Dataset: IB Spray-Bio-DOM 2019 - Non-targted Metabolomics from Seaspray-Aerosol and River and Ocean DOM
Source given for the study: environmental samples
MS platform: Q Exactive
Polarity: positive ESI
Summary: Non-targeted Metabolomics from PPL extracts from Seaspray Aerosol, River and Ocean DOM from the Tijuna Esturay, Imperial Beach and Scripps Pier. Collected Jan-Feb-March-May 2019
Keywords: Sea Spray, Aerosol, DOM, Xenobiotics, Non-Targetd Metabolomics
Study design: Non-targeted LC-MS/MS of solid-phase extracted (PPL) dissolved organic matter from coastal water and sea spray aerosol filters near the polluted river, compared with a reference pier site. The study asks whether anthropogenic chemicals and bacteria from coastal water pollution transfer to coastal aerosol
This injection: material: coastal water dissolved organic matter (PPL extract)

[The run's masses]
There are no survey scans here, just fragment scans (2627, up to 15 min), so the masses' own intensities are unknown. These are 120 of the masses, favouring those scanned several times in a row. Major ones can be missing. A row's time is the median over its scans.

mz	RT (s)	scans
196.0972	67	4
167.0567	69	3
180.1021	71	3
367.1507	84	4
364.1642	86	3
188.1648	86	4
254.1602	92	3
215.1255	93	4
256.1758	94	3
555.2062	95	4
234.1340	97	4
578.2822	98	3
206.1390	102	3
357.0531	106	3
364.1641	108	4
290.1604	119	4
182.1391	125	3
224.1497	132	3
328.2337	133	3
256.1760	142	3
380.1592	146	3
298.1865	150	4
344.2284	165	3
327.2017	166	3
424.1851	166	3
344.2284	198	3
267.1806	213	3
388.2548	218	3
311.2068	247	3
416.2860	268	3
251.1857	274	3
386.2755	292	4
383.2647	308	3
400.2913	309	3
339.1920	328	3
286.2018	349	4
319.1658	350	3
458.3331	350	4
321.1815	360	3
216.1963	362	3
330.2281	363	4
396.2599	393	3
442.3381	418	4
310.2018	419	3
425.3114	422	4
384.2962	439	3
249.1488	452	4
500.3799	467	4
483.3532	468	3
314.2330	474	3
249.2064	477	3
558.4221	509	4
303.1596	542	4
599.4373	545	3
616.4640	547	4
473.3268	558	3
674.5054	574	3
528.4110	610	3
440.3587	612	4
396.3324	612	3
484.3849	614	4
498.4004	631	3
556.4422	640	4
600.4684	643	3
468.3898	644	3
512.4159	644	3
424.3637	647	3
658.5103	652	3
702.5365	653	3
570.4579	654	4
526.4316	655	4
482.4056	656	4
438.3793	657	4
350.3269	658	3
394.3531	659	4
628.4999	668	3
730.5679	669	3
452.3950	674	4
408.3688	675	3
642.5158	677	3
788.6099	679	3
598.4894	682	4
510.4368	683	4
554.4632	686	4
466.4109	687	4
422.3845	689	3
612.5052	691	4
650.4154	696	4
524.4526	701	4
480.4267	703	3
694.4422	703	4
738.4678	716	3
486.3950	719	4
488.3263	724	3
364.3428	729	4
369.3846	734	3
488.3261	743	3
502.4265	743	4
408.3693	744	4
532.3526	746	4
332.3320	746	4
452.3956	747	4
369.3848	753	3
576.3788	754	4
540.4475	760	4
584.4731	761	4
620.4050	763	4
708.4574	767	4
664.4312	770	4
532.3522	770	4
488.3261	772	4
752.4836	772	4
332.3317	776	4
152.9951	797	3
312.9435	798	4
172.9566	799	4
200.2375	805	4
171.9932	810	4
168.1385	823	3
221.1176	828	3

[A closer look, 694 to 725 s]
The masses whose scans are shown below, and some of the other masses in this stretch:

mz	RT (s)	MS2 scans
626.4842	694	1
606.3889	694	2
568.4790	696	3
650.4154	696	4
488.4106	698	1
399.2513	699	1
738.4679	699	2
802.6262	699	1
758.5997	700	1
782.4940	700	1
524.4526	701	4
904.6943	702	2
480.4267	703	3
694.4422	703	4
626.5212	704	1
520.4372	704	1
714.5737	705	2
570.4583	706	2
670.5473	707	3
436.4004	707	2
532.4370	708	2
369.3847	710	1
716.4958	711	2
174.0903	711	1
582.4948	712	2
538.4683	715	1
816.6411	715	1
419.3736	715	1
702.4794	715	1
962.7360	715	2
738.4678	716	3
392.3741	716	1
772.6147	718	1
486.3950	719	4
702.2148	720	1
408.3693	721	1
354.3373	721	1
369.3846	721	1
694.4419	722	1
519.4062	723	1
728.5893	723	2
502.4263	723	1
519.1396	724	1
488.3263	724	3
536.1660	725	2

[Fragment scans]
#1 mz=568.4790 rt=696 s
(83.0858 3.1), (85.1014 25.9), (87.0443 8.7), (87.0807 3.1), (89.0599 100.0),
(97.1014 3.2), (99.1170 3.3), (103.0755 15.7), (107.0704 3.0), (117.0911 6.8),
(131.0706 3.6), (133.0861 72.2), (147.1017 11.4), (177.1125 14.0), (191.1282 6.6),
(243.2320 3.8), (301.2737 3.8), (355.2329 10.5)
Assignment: C30H66NO8+; most likely C30H62O8 as [M+NH4]+. No structure assigned. Estimated probability 0.97. Class: Organooxygen compounds.
Candidates for C30H62O8 [M+NH4]+, with the chance of each:
  CCCCCCCCCCCCCOCC(C)OCC(C)OCC(C)OCCOCCOCCOCCO, p=21%
  CCCCCCCCCCCCCOCCOCC(C)OCC(C)OCC(C)OCCOCCOCCO (in silico), p=3%
  not listed, p=76%
Annotated peaks:
  85.1014 = C6H13+
  87.0443 = C4H7O2+
  103.0755 = C5H11O2+
  117.0911 = C6H13O2+
  147.1017 = C7H15O3+
  191.1282 = C9H19O4+
  355.2329 = C16H35O8+

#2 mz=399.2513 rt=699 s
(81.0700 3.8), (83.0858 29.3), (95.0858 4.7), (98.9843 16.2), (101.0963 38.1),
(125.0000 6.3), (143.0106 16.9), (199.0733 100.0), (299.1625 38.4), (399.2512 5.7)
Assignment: [M+H]+ of C18H39O7P. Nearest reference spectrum Tri(butoxyethyl)phosphate, CCCCOCCOP(=O)(OCCOCCCC)OCCOCCCC; the fit is partial, so an isomer is as likely. Compound class: Organic phosphoric acids and derivatives.
Annotated peaks:
  83.0858 = C6H11+
  98.9843 = H4O4P+
  101.0963 = C6H13O+
  125.0000 = C2H6O4P+
  143.0106 = C2H8O5P+
  199.0733 = C6H16O5P+
  299.1625 = C12H28O6P+
  399.2512 = C18H40O7P+ (precursor)

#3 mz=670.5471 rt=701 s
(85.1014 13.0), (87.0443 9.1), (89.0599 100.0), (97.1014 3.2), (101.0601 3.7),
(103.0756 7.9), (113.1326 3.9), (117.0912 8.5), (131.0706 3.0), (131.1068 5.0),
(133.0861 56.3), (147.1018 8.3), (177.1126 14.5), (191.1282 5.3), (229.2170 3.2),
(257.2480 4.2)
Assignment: Tentative composition C35H76NO10+. Estimated probability 0.69.
Candidates for C35H72O10 [M+NH4]+, with the chance of each:
  CCCCCCCCCCCCCOCC(C)OCC(C)OCC(C)OCC(C)OCCOCCOCCOCCOCCO, p=9%
  CCCCCCCCCCCCCCOCC(C)OCC(C)OCC(C)OCCOCCOCCOCCOCCOCCO, p=4%
  CCCCCCCCCCCCOCC(C)OCC(C)OCC(C)OCC(C)OCC(C)OCCOCCOCCOCCO, p=3%
  not listed, p=84%
Annotated peaks:
  85.1014 = C6H13+
  87.0443 = C4H7O2+
  103.0756 = C5H11O2+
  117.0912 = C6H13O2+
  131.1068 = C7H15O2+
  147.1018 = C7H15O3+
  191.1282 = C9H19O4+
  257.2480 = C16H33O2+

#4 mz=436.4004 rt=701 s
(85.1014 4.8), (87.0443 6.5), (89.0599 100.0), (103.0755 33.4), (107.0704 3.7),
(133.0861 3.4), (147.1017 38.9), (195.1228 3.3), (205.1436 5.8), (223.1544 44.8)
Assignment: Tentative composition C24H54NO5+. Estimated probability 0.64.
Candidates for C24H50O5 [M+NH4]+, with the chance of each:
  CCCCCCCCCCCCCCOCC(C)OCC(C)OCCOCCO, p=6%
  CCCCCCCCCCCCCCOCCCOCCCOCCOCCO (in silico), p=5%
  not listed, p=89%
Annotated peaks:
  85.1014 = C6H13+
  87.0443 = C4H7O2+
  103.0755 = C5H11O2+
  147.1017 = C7H15O3+
  205.1436 = C10H21O4+
  223.1544 = C10H23O5+

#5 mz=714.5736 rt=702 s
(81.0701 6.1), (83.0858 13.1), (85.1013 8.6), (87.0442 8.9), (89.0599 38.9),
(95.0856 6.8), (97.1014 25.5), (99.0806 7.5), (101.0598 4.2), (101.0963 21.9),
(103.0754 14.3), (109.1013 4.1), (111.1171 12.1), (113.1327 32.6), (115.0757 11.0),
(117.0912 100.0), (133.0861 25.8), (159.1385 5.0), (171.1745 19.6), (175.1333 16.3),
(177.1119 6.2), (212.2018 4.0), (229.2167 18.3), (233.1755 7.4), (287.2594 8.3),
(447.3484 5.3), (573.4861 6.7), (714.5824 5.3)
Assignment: C37H80NO11+; most likely C37H76O11 as [M+NH4]+. No structure assigned. Estimated probability 0.89. Class: Organooxygen compounds.
Annotated peaks:
  81.0701 = C6H9+
  83.0858 = C6H11+
  85.1013 = C6H13+
  87.0442 = C4H7O2+
  95.0856 = C7H11+
  97.1014 = C7H13+
  99.0806 = C6H11O+
  101.0598 = C5H9O2+
  101.0963 = C6H13O+
  103.0754 = C5H11O2+
  109.1013 = C8H13+
  111.1171 = C8H15+
  113.1327 = C8H17+
  115.0757 = C6H11O2+
  117.0912 = C6H13O2+
  159.1385 = C9H19O2+
  171.1745 = C11H23O+
  175.1333 = C9H19O3+
  229.2167 = C14H29O2+
  233.1755 = C12H25O4+
  287.2594 = C17H35O3+

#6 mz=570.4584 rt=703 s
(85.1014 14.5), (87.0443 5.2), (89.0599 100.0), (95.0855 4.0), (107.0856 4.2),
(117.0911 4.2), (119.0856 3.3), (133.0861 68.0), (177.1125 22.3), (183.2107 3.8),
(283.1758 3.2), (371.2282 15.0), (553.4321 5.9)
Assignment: Composition C29H64NO9+; not identified further. Estimated probability 0.98. Class: Organooxygen compounds.
Annotated peaks:
  85.1014 = C6H13+
  87.0443 = C4H7O2+
  89.0599 = C4H9O2+
  95.0855 = C7H11+
  107.0856 = C8H11+
  117.0911 = C6H13O2+
  177.1125 = C8H17O4+
  371.2282 = C16H35O9+
  553.4321 = C29H61O9+ loss of NH3

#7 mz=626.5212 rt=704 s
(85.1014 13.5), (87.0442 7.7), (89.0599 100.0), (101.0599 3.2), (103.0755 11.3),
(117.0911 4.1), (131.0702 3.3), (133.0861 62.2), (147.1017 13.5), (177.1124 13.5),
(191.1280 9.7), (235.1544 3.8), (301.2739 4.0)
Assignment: C33H72NO9+; most likely C33H68O9 as [M+NH4]+. No structure assigned. Estimated probability 0.96. Class: Organooxygen compounds.
Candidates for C33H68O9 [M+NH4]+, with the chance of each:
  CCCCCCCCCCCCCCCCOCCOCCOCCOCCOCCOCCOCCOCCOC, p=10%
  CCCCCCCCCCCCCCCCCOCCOCCOCCOCCOCCOCCOCCOCCO, p=5%
  not listed, p=85%
Annotated peaks:
  85.1014 = C6H13+
  87.0442 = C4H7O2+
  103.0755 = C5H11O2+
  117.0911 = C6H13O2+
  147.1017 = C7H15O3+
  191.1280 = C9H19O4+

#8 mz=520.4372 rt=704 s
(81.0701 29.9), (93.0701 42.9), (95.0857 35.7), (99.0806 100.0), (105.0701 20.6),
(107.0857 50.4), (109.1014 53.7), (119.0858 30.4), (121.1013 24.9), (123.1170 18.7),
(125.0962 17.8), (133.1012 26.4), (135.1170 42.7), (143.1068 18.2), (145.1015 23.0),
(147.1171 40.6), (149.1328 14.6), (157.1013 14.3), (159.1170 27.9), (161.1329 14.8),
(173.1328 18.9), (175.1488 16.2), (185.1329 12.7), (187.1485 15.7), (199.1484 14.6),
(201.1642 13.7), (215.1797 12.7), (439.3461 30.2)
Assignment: Tentative composition C32H58NO4+. Estimated probability 0.80.
Annotated peaks:
  81.0701 = C6H9+
  93.0701 = C7H9+
  95.0857 = C7H11+
  99.0806 = C6H11O+
  105.0701 = C8H9+
  107.0857 = C8H11+
  109.1014 = C8H13+
  119.0858 = C9H11+
  121.1013 = C9H13+
  123.1170 = C9H15+
  125.0962 = C8H13O+
  135.1170 = C10H15+
  143.1068 = C8H15O2+
  145.1015 = C11H13+
  147.1171 = C11H15+
  149.1328 = C11H17+
  157.1013 = C12H13+
  159.1170 = C12H15+
  161.1329 = C12H17+
  173.1328 = C13H17+
  175.1488 = C13H19+
  185.1329 = C14H17+
  187.1485 = C14H19+
  199.1484 = C15H19+
  201.1642 = C15H21+
  215.1797 = C16H23+

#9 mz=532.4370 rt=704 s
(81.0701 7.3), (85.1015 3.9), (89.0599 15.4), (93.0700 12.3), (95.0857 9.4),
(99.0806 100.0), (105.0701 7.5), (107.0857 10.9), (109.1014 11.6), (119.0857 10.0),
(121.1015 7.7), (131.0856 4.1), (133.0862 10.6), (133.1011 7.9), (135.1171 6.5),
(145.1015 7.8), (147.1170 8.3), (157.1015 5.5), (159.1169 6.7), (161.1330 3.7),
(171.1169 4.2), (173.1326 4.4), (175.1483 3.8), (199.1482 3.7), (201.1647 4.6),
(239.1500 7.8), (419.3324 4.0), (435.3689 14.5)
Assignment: C33H58NO4+; most likely C33H54O4 as [M+NH4]+. No structure assigned. Estimated probability 0.79.
Annotated peaks:
  81.0701 = C6H9+
  93.0700 = C7H9+
  95.0857 = C7H11+
  99.0806 = C6H11O+
  105.0701 = C8H9+
  107.0857 = C8H11+
  109.1014 = C8H13+
  119.0857 = C9H11+
  121.1015 = C9H13+
  131.0856 = C10H11+
  135.1171 = C10H15+
  145.1015 = C11H13+
  147.1170 = C11H15+
  157.1015 = C12H13+
  159.1169 = C12H15+
  171.1169 = C13H15+
  173.1326 = C13H17+
  201.1647 = C15H21+

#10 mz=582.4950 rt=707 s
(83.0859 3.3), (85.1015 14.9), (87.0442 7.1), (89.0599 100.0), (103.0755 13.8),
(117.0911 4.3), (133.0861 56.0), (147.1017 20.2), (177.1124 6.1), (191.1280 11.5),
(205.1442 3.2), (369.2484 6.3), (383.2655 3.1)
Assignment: [M+NH4]+ of C31H64O8; a weak lead is CCCCCCCCCCCCCCCCOCCOCCOCCOCCOCCOCCOCCOC or something close to it. Estimated probability 0.51. Class: Organooxygen compounds.
Candidates for C31H64O8 [M+NH4]+, with the chance of each:
  CCCCCCCCCCCCCCCCOCCOCCOCCOCCOCCOCCOCCOC, p=30%
  not listed, p=70%
Annotated peaks:
  85.1015 = C6H13+
  87.0442 = C4H7O2+
  103.0755 = C5H11O2+
  117.0911 = C6H13O2+
  147.1017 = C7H15O3+
  191.1280 = C9H19O4+
  369.2484 = C17H37O8+

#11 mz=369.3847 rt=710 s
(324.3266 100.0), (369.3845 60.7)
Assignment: [M+H]+ of C23H48N2O; probably Stearamidopropyl dimethylamine, CCCCCCCCCCCCCCCCCC(=O)NCCCN(C)C or a near isomer. Estimated probability 0.81. Class: Fatty Acyls.
Annotated peaks:
  324.3266 = C21H42NO+ loss of C2H7N
  369.3845 = C23H49N2O+ (precursor)

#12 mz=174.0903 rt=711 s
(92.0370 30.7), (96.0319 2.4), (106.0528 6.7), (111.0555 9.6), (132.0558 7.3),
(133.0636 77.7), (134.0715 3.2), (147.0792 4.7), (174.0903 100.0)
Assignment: Fragments with one fitting formula: 132.0558 C7H6N3+. Formula: undetermined. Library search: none.

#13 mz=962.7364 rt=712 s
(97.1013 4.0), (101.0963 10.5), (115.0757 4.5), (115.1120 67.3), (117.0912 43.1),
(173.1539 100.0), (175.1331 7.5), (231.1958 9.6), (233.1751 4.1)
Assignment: Tentative composition C49H104NO16+. Estimated probability 0.50.
Candidates for C49H100O16 [M+NH4]+, with the chance of each:
  CCCCOCC(C)OCC(C)OCC(C)OCC(C)OCC(C)OCC(C)OCC(C)OCC(C)OCC(C)OCC(C)OCC(C)OCC(C)OCC(C)OCC(C)OCC(C)O (in silico), p=13%
  not listed, p=87%
Annotated peaks:
  101.0963 = C6H13O+
  115.0757 = C6H11O2+
  115.1120 = C7H15O+
  117.0912 = C6H13O2+
  173.1539 = C10H21O2+
  175.1331 = C9H19O3+
  231.1958 = C13H27O3+
  233.1751 = C12H25O4+

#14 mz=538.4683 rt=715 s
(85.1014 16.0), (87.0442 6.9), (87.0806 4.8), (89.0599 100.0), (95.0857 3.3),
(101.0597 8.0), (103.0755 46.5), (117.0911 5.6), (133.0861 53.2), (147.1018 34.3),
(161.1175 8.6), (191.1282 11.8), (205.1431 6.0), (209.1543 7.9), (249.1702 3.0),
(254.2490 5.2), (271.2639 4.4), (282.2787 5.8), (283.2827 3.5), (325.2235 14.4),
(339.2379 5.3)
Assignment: [M+NH4]+ of C29H60O7; a weak lead is CCCCCCCCCCCCCCOCC(C)OCC(C)OCC(C)OCCOCCOCCO or something close to it. Estimated probability 0.51. Class: Organooxygen compounds.
Candidates for C29H60O7 [M+NH4]+, with the chance of each:
  CCCCCCCCCCCCCCOCC(C)OCC(C)OCC(C)OCCOCCOCCO, p=26%
  CCCCCCCCCCCCCOCC(C)OCC(C)OCC(C)OCC(C)OCCOCCO, p=3%
  not listed, p=71%
Annotated peaks:
  85.1014 = C6H13+
  87.0442 = C4H7O2+
  87.0806 = C5H11O+
  101.0597 = C5H9O2+
  103.0755 = C5H11O2+
  117.0911 = C6H13O2+
  147.1018 = C7H15O3+
  161.1175 = C8H17O3+
  191.1282 = C9H19O4+
  205.1431 = C10H21O4+
  209.1543 = C13H21O2+
  254.2490 = C16H32NO+
  271.2639 = C17H35O2+
  282.2787 = C18H36NO+
  325.2235 = C15H33O7+
  339.2379 = C16H35O7+

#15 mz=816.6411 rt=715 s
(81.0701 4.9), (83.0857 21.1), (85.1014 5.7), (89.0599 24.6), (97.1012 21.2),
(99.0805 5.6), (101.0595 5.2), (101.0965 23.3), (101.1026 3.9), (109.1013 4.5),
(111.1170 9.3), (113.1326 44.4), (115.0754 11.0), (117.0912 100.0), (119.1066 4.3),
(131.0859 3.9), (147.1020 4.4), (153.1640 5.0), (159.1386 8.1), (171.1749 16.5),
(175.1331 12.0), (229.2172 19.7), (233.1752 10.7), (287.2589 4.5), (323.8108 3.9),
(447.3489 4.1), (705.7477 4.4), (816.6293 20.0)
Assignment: C42H90NO13+; most likely C42H86O13 as [M+NH4]+. No structure assigned. Estimated probability 0.79. Class: Organooxygen compounds.
Candidates for C42H86O13 [M+NH4]+, with the chance of each:
  CCCCCCCCOCC(C)OCC(C)OCC(C)OCC(C)OCC(C)OCC(C)OCC(C)OCC(C)OCC(C)OCC(C)OCCOCCO (in silico), p=10%
  not listed, p=90%
Annotated peaks:
  81.0701 = C6H9+
  83.0857 = C6H11+
  85.1014 = C6H13+
  89.0599 = C4H9O2+
  97.1012 = C7H13+
  99.0805 = C6H11O+
  101.0595 = C5H9O2+
  101.0965 = C6H13O+
  109.1013 = C8H13+
  111.1170 = C8H15+
  113.1326 = C8H17+
  115.0754 = C6H11O2+
  117.0912 = C6H13O2+
  119.1066 = C6H15O2+
  147.1020 = C7H15O3+
  153.1640 = C11H21+
  159.1386 = C9H19O2+
  171.1749 = C11H23O+
  175.1331 = C9H19O3+
  229.2172 = C14H29O2+
  233.1752 = C12H25O4+
  287.2589 = C17H35O3+
  447.3489 = C28H47O4+

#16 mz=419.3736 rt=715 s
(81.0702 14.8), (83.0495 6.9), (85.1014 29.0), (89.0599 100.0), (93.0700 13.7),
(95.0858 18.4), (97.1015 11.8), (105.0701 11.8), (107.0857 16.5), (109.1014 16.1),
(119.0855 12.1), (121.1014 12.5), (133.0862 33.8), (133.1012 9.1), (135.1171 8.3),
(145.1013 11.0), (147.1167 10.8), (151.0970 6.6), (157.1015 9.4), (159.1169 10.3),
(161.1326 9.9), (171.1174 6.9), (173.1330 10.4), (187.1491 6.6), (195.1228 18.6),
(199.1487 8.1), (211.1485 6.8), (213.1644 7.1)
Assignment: Tentative composition C24H51O5+. This ion alone may not settle the call. Estimated probability 0.65.
Annotated peaks:
  81.0702 = C6H9+
  83.0495 = C5H7O+
  85.1014 = C6H13+
  93.0700 = C7H9+
  95.0858 = C7H11+
  97.1015 = C7H13+
  105.0701 = C8H9+
  107.0857 = C8H11+
  109.1014 = C8H13+
  119.0855 = C9H11+
  121.1014 = C9H13+
  135.1171 = C10H15+
  145.1013 = C11H13+
  147.1167 = C11H15+
  151.0970 = C6H15O4+
  159.1169 = C12H15+
  161.1326 = C12H17+
  173.1330 = C13H17+
  187.1491 = C14H19+
  195.1228 = C8H19O5+

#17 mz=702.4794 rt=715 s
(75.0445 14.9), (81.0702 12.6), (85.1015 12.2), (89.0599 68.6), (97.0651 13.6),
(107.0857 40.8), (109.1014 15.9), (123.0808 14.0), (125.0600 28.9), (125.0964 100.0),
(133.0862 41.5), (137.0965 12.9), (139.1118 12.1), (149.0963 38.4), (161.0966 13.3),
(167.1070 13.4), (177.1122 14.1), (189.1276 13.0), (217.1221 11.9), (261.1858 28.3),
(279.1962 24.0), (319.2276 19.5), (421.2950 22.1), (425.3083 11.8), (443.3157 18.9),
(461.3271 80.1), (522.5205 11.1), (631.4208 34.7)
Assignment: [M+NH4]+ of C37H64O11; a weak lead is CCC1(C2OC(C3OC(O)(CO)C(C)CC3C)CC2C)CCC(C2(C)CCC3(CC(OC)C(C)C(C(C)C(OC)C(C)C(=O)O)O3)O2)O1 or something close to it. Estimated probability 0.52. Class: Fatty Acyls.
Annotated peaks:
  75.0445 = C3H7O2+
  81.0702 = C6H9+
  85.1015 = C6H13+
  97.0651 = C6H9O+
  107.0857 = C8H11+
  109.1014 = C8H13+
  123.0808 = C8H11O+
  125.0600 = C7H9O2+
  125.0964 = C8H13O+
  137.0965 = C9H13O+
  139.1118 = C9H15O+
  149.0963 = C10H13O+
  161.0966 = C11H13O+
  167.1070 = C10H15O2+
  189.1276 = C13H17O+
  217.1221 = C14H17O2+
  261.1858 = C17H25O2+
  279.1962 = C17H27O3+
  319.2276 = C20H31O3+
  421.2950 = C25H41O5+
  631.4208 = C37H59O8+

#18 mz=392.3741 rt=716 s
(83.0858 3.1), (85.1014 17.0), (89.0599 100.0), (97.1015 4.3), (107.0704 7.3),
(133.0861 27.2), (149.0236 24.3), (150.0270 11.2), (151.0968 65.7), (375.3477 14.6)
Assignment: [M+NH4]+ of C22H46O4; probably 2-[2-(2-hexadecoxyethoxy)ethoxy]ethanol, CCCCCCCCCCCCCCCCOCCOCCOCCO or a near isomer. Estimated probability 0.71. Class: Organooxygen compounds.
Annotated peaks:
  85.1014 = C6H13+
  97.1015 = C7H13+
  107.0704 = C4H11O3+
  151.0968 = C6H15O4+
  375.3477 = C22H47O4+ loss of NH3

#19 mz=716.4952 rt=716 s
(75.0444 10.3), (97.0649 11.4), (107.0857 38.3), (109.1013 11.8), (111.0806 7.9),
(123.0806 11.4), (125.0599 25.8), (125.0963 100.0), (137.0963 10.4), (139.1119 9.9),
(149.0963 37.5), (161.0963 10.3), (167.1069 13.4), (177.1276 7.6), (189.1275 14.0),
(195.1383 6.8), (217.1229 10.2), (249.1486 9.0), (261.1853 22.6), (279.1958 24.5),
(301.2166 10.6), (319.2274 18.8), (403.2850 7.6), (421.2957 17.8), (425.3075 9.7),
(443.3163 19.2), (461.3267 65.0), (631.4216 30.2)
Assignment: [M+NH4]+ of C38H66O11; a weak lead is CCC1(C2OC(C3OC(CO)(OC)C(C)CC3C)CC2C)CCC(C2(C)CCC3(CC(O)C(C)C(C(C)C(OC)C(C)C(=O)OC)O3)O2)O1 or something close to it. Estimated probability 0.52. Class: Fatty Acyls.
Candidates for C38H66O11 [M+NH4]+, with the chance of each:
  CCC1(C2OC(C3OC(CO)(OC)C(C)CC3C)CC2C)CCC(C2(C)CCC3(CC(O)C(C)C(C(C)C(OC)C(C)C(=O)OC)O3)O2)O1, p=12%
  CCOC(=O)C(C)C(OC)C(C)C1OC2(CCC(C)(C3CCC(CC)(C4OC(C5OC(O)(CO)C(C)CC5C)CC4C)O3)O2)CC(O)C1C (in silico), p=3%
  not listed, p=85%
Annotated peaks:
  75.0444 = C3H7O2+
  97.0649 = C6H9O+
  107.0857 = C8H11+
  109.1013 = C8H13+
  111.0806 = C7H11O+
  123.0806 = C8H11O+
  125.0599 = C7H9O2+
  125.0963 = C8H13O+
  137.0963 = C9H13O+
  139.1119 = C9H15O+
  149.0963 = C10H13O+
  161.0963 = C11H13O+
  167.1069 = C10H15O2+
  177.1276 = C12H17O+
  189.1275 = C13H17O+
  195.1383 = C12H19O2+
  217.1229 = C14H17O2+
  249.1486 = C15H21O3+
  261.1853 = C17H25O2+
  279.1958 = C17H27O3+
  301.2166 = C20H29O2+
  319.2274 = C20H31O3+
  421.2957 = C25H41O5+
  631.4216 = C37H59O8+

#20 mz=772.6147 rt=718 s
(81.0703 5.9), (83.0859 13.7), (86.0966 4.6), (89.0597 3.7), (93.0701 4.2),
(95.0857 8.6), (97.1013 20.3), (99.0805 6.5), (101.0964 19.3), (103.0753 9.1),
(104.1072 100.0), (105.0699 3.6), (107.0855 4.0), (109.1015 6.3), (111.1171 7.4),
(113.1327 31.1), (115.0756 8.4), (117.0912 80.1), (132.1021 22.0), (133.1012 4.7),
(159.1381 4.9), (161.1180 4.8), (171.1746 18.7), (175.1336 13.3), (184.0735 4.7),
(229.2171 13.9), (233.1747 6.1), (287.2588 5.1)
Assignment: Tentative composition C40H86NO12+. This scan alone may not settle the call. Estimated probability 0.77.
Annotated peaks:
  81.0703 = C6H9+
  83.0859 = C6H11+
  93.0701 = C7H9+
  95.0857 = C7H11+
  97.1013 = C7H13+
  99.0805 = C6H11O+
  101.0964 = C6H13O+
  103.0753 = C5H11O2+
  107.0855 = C8H11+
  109.1015 = C8H13+
  111.1171 = C8H15+
  113.1327 = C8H17+
  115.0756 = C6H11O2+
  117.0912 = C6H13O2+
  159.1381 = C9H19O2+
  161.1180 = C8H17O3+
  171.1746 = C11H23O+
  175.1336 = C9H19O3+
  229.2171 = C14H29O2+
  233.1747 = C12H25O4+
  287.2588 = C17H35O3+

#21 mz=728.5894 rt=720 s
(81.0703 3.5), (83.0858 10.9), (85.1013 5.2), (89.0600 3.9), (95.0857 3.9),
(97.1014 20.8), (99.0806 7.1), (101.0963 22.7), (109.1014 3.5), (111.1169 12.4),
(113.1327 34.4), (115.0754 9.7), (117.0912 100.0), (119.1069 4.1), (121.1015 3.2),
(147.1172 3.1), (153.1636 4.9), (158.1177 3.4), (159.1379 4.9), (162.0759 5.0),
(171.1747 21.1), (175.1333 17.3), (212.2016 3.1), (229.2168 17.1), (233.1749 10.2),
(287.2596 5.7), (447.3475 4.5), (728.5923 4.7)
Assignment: C38H82NO11+; most likely C38H78O11 as [M+NH4]+. No structure assigned. Estimated probability 0.95. Class: Organooxygen compounds.
Candidates for C38H78O11 [M+NH4]+, with the chance of each:
  CCCCCCCCOC(C)COC(C)COC(C)COC(C)COC(C)COC(C)COC(C)COC(C)COC(C)COC(C)CO, p=15%
  CCCCCCCCOCC(C)OCC(C)OCC(C)OCC(C)OCC(C)OCC(C)OCC(C)OCC(C)OCC(C)OCC(C)O (in silico), p=12%
  not listed, p=73%
Annotated peaks:
  83.0858 = C6H11+
  85.1013 = C6H13+
  97.1014 = C7H13+
  99.0806 = C6H11O+
  101.0963 = C6H13O+
  111.1169 = C8H15+
  113.1327 = C8H17+
  115.0754 = C6H11O2+
  117.0912 = C6H13O2+
  119.1069 = C6H15O2+
  153.1636 = C11H21+
  159.1379 = C9H19O2+
  162.0759 = C6H12NO4+
  171.1747 = C11H23O+
  175.1333 = C9H19O3+
  229.2168 = C14H29O2+
  233.1749 = C12H25O4+
  728.5923 = C38H82NO11+ (precursor)

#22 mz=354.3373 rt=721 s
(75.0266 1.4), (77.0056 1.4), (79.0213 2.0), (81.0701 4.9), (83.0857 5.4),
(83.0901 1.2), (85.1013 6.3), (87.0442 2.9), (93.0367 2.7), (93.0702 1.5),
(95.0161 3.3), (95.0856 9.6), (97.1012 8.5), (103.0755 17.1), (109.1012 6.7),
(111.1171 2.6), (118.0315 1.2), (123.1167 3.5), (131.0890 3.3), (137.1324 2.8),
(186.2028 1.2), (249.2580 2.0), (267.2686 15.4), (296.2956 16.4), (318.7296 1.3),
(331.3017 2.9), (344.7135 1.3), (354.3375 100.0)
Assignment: Composition C22H44NO2+; not identified further. This ion alone may not settle the call. Estimated probability 0.91.
Annotated peaks:
  81.0701 = C6H9+
  83.0857 = C6H11+
  85.1013 = C6H13+
  87.0442 = C4H7O2+
  93.0702 = C7H9+
  95.0856 = C7H11+
  97.1012 = C7H13+
  103.0755 = C5H11O2+
  109.1012 = C8H13+
  111.1171 = C8H15+
  123.1167 = C9H15+
  137.1324 = C10H17+
  249.2580 = C18H33+
  267.2686 = C18H35O+ loss of C4H9NO
  296.2956 = C19H38NO+ loss of C3H6O
  354.3375 = C22H44NO2+ (precursor)

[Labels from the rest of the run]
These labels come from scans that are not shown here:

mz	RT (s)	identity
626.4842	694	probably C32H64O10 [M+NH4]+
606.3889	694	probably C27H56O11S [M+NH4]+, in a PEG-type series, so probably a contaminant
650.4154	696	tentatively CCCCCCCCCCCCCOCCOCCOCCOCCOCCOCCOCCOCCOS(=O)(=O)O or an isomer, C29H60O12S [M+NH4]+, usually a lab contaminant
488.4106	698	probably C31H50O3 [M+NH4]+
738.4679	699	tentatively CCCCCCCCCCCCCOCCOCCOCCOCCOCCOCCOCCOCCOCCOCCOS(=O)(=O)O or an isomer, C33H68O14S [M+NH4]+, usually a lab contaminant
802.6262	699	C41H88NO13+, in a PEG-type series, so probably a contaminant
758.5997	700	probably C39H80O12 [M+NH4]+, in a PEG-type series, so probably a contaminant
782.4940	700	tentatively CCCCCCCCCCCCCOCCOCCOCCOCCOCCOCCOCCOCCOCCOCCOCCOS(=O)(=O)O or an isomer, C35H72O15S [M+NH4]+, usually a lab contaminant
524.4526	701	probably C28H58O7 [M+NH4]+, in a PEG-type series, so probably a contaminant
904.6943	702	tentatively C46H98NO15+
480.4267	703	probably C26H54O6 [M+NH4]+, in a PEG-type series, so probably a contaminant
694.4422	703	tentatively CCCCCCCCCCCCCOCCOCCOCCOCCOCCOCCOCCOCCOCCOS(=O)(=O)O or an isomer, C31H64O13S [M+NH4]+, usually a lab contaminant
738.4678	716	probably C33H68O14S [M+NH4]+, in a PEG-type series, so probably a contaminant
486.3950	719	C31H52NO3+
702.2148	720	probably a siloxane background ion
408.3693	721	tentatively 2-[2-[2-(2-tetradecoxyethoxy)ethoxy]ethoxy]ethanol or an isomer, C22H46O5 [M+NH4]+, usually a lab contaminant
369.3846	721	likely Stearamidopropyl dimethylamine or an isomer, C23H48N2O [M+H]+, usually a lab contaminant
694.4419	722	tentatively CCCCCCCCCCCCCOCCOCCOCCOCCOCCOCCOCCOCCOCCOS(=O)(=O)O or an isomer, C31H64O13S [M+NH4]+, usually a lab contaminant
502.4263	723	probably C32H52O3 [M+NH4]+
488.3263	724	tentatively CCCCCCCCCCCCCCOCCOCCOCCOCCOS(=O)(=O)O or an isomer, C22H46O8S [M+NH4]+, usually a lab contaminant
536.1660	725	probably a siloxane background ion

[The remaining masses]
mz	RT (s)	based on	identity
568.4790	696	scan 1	probably C30H62O8 [M+NH4]+, in a PEG-type series, so probably a contaminant
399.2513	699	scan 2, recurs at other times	tentatively Tri(butoxyethyl)phosphate or an isomer, C18H39O7P [M+H]+, usually a lab contaminant (perhaps background, or a peak's tail)
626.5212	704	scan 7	probably C33H68O9 [M+NH4]+, in a PEG-type series, so probably a contaminant
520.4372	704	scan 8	tentatively C32H58NO4+
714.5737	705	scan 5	probably C37H76O11 [M+NH4]+, in a PEG-type series, so probably a contaminant
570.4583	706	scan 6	C29H64NO9+, in a PEG-type series, so probably a contaminant
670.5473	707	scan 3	tentatively C35H76NO10+, in a PEG-type series, so probably a contaminant
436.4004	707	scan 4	tentatively C24H54NO5+, in a PEG-type series, so probably a contaminant
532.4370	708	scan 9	probably C33H54O4 [M+NH4]+
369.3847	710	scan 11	likely Stearamidopropyl dimethylamine or an isomer, C23H48N2O [M+H]+, usually a lab contaminant
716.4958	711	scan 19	tentatively CCC1(C2OC(C3OC(CO)(OC)C(C)CC3C)CC2C)CCC(C2(C)CCC3(CC(O)C(C)C(C(C)C(OC)C(C)C(=O)OC)O3)O2)O1 or an isomer, C38H66O11 [M+NH4]+
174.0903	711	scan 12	unassigned
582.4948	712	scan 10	tentatively CCCCCCCCCCCCCCCCOCCOCCOCCOCCOCCOCCOCCOC or an isomer, C31H64O8 [M+NH4]+, usually a lab contaminant
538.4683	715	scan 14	tentatively CCCCCCCCCCCCCCOCC(C)OCC(C)OCC(C)OCCOCCOCCO or an isomer, C29H60O7 [M+NH4]+, usually a lab contaminant
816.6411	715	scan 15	probably C42H86O13 [M+NH4]+
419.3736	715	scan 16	tentatively C24H51O5+
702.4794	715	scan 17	tentatively CCC1(C2OC(C3OC(O)(CO)C(C)CC3C)CC2C)CCC(C2(C)CCC3(CC(OC)C(C)C(C(C)C(OC)C(C)C(=O)O)O3)O2)O1 or an isomer, C37H64O11 [M+NH4]+
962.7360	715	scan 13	tentatively C49H104NO16+
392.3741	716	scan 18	likely 2-[2-(2-hexadecoxyethoxy)ethoxy]ethanol or an isomer, C22H46O4 [M+NH4]+, usually a lab contaminant
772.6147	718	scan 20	tentatively C40H86NO12+
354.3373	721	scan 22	probably C22H44NO2+
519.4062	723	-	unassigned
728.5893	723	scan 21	probably C38H78O11 [M+NH4]+
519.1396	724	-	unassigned